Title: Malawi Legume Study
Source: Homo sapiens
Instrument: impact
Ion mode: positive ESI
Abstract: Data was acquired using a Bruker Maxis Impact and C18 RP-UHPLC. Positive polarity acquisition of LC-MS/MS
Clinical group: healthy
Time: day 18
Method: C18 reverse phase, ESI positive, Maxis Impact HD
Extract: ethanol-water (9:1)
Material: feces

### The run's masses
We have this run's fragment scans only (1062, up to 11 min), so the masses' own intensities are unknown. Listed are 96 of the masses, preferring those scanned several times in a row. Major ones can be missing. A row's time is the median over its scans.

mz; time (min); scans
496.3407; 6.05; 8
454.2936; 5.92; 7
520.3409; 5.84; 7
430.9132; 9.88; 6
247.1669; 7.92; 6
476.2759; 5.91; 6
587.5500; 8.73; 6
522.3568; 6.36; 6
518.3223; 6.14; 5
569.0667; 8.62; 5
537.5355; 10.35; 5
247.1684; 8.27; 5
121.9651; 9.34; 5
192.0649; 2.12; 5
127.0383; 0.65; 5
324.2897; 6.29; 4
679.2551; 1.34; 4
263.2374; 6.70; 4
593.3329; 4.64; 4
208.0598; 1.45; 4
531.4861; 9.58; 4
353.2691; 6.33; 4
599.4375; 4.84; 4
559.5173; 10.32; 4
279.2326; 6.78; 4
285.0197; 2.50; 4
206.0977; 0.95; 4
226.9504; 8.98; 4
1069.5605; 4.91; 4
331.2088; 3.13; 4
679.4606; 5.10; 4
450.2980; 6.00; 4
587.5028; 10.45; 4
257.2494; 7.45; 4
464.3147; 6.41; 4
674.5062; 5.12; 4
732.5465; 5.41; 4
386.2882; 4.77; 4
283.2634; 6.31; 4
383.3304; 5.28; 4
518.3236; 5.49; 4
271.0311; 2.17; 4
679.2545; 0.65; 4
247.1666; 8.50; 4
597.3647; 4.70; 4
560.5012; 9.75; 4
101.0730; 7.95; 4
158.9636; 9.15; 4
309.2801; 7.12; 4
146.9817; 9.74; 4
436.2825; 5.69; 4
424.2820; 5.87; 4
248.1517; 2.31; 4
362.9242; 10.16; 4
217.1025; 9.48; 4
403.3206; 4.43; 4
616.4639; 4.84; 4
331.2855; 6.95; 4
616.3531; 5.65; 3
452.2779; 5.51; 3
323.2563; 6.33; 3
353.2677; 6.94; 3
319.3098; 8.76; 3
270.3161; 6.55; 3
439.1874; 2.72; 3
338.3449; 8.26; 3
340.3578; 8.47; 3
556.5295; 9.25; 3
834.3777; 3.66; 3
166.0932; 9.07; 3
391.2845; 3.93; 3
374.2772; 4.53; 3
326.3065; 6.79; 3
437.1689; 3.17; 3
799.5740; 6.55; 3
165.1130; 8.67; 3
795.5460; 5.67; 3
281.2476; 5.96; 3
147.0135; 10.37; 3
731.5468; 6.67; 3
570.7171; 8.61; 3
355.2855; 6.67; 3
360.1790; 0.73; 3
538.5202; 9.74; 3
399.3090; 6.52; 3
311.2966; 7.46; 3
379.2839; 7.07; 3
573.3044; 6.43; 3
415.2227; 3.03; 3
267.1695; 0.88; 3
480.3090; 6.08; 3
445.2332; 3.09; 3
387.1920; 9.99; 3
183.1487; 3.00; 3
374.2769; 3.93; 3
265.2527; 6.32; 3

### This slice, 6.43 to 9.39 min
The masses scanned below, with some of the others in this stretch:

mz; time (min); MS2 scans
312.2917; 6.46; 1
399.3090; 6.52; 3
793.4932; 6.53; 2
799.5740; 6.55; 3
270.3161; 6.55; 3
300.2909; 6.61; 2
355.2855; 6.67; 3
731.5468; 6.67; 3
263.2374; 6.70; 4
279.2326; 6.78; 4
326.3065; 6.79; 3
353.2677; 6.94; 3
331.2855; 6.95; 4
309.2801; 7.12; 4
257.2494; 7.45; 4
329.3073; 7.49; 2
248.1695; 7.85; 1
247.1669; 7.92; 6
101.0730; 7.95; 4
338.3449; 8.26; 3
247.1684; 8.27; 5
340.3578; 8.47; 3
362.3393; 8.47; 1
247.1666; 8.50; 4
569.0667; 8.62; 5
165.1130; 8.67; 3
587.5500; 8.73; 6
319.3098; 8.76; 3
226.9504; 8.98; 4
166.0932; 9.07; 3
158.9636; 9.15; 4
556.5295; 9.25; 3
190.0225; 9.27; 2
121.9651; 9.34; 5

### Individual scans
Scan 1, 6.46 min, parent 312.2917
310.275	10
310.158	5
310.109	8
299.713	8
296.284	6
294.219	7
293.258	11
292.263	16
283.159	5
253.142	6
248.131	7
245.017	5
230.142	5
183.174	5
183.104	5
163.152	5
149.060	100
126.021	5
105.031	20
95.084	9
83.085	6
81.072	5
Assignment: Ion formula probably C19H38NO2+.

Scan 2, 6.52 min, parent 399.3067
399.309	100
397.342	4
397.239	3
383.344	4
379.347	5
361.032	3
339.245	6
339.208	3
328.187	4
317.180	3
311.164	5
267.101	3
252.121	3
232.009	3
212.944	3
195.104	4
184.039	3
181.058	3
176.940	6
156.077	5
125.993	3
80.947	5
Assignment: The ion is C21H44NaO5+. Another ion of the same compound would help confirm this.

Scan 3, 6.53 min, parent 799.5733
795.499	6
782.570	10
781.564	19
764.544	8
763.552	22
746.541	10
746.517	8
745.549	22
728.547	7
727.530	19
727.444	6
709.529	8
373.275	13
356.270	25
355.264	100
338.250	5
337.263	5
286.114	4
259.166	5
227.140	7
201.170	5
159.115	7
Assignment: Ion formula probably C48H79O9+. Confidence 0.68.
Assigned peaks:
  781.564: C48H77O8+ loss of H2O
  763.552: C48H75O7+ loss of 2 H2O
  727.530: C48H71O5+
  709.529: C41H73O9+ loss of C7H6
  373.275: C24H37O3+
  355.264: C24H35O2+
  159.115: C12H15+
Possible structures for C48H78O9 [M+H]+ (probability):
  0.41 CC(CCC(=O)OC1CCC2(C)C(C1)CC(O)C1C2CC(O)C2(C)C(C(C)CCC(=O)O)CCC12)C1CCC2C3C(O)CC4CC(O)CCC4(C)C3CC(O)C12C
  0.11 CC(CCC(=O)OC(=O)CCC(C)C1CCC2C3C(O)CC4CC(O)CCC4(C)C3CC(O)C12C)C1CCC2C3C(O)CC4CC(O)CCC4(C)C3CC(O)C12C
  0.48 not listed

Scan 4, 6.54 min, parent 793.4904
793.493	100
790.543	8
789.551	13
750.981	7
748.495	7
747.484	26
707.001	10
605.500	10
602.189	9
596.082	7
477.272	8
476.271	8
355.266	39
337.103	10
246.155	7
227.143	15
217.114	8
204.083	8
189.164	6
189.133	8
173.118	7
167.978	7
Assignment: Neutral losses: CH2O2 to 747.484.

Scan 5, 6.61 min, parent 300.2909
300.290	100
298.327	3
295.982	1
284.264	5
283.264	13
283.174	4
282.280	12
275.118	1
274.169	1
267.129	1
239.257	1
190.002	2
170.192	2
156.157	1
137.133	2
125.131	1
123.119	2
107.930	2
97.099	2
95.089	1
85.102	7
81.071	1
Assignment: Ion C18H38NO2+, likely [M+H]+ of C18H37NO2; structure open. Confidence 0.92.
Assigned peaks:
  300.290: C18H38NO2+ precursor
  283.264: C18H35O2+ loss of NH3
  282.280: C18H36NO+ loss of H2O
  137.133: C10H17+
  85.102: C6H13+
  81.071: C6H9+

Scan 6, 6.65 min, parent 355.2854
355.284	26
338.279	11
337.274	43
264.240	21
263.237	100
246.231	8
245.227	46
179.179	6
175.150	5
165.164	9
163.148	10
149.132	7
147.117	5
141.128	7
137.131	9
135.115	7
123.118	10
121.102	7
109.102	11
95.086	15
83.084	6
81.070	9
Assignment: MG 18:2, C21H38O4, [M+H]+ (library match). (monoacylglycerol).
Assigned peaks:
  355.284: C21H39O4+ precursor
  337.274: C21H37O3+ loss of H2O
  263.237: C18H31O+ loss of C3H8O3
  245.227: C18H29+
  179.179: C13H23+
  165.164: C12H21+
  163.148: C12H19+
  149.132: C11H17+
  147.117: C11H15+
  141.128: C9H17O+
  137.131: C10H17+
  123.118: C9H15+
  121.102: C9H13+
  109.102: C8H13+
  95.086: C7H11+
  83.084: C6H11+
  81.070: C6H9+

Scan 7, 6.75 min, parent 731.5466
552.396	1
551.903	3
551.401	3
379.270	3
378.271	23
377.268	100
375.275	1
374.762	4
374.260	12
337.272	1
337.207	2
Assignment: Comes out with scan 6, and the two masses fit one molecule, C21H38O4, as [M+H]+ there and [2M+Na]+ here. That would make the ion C42H76NaO8+.

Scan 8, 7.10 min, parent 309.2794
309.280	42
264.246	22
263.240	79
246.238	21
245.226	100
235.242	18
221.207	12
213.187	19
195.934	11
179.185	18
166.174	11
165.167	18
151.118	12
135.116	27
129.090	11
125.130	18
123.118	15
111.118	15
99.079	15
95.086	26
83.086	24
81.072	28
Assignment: The ion is C20H37O2+. Confidence 0.97.
Assigned peaks:
  309.280: C20H37O2+ precursor
  245.226: C18H29+
  235.242: C17H31+ loss of C3H6O2
  213.187: C13H25O2+ loss of C7H12
  135.116: C10H15+
  129.090: C7H13O2+
  123.118: C9H15+
  111.118: C8H15+
  99.079: C6H11O+
  95.086: C7H11+
  83.086: C6H11+

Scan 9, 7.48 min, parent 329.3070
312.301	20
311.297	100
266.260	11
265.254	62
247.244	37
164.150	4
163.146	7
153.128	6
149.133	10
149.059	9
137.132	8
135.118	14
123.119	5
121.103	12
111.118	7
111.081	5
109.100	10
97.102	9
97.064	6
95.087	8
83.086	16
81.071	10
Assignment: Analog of MG 18:1; mass difference -27.9949, -CO. Formula C20H40O3, [M+H]+. The formula is firmer than the structure.
Assigned peaks:
  311.297: C20H39O2+ loss of H2O
  265.254: C18H33O+
  247.244: C18H31+
  153.128: C10H17O+
  149.133: C11H17+
  137.132: C10H17+
  135.118: C10H15+
  111.118: C8H15+
  111.081: C7H11O+
  109.100: C8H13+
  97.102: C7H13+
  97.064: C6H9O+
  95.087: C7H11+
  83.086: C6H11+
  81.071: C6H9+

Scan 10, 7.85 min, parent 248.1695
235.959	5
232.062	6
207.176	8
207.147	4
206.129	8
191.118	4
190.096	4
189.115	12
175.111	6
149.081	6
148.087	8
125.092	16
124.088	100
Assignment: Ion formula probably C12H19N6+. What was isolated is the M+1 isotope of that ion. Confidence 0.81.

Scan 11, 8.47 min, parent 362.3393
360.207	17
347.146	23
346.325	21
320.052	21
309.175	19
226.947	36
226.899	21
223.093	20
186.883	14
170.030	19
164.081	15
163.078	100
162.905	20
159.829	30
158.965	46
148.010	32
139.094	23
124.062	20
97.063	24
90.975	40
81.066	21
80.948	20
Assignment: Ion formula probably C22H45NNaO+. Another ion of the same compound would help confirm this. Much of the strong signal is not assigned to this ion.

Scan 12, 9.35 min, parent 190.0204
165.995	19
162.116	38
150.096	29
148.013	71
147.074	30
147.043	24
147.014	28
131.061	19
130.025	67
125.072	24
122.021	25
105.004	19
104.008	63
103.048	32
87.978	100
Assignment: Neutral losses: HNCO to 147.014.

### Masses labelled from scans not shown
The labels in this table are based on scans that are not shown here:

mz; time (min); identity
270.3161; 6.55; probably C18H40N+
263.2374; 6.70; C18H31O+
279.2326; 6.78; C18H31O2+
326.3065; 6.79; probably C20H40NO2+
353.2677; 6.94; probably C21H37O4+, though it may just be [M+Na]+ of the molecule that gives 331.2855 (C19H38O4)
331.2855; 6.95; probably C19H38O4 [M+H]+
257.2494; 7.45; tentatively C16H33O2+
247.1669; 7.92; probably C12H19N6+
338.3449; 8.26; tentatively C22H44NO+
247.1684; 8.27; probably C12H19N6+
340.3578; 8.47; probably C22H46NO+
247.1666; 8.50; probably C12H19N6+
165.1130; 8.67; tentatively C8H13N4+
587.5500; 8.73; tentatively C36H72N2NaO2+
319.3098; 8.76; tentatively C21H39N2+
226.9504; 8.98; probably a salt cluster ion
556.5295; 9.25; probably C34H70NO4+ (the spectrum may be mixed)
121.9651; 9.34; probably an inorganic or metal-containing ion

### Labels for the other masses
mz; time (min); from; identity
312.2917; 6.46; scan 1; tentatively C19H38NO2+
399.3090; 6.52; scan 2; probably C21H44NaO5+
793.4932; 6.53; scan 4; no label
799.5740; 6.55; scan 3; tentatively C48H79O9+
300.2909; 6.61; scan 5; probably C18H37NO2 [M+H]+
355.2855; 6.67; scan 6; putatively MG 18:2, C21H38O4 [M+H]+
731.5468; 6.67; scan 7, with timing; probably [2M+Na]+ of the molecule that gives 355.2855 (putatively MG 18:2)
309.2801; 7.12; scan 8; C20H37O2+
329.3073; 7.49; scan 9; probably C20H40O3 [M+H]+
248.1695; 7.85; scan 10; perhaps an isotope peak of C12H19N6+
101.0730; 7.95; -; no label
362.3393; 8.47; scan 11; tentatively C22H45NNaO+ (the spectrum may be mixed)
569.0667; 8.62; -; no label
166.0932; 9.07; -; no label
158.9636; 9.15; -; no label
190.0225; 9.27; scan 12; no label

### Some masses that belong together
- At 6.67 min, 2 masses probably come from one molecule, putatively MG 18:2 (C21H38O4): 355.2855 [M+H]+ and 731.5468 [2M+Na]+.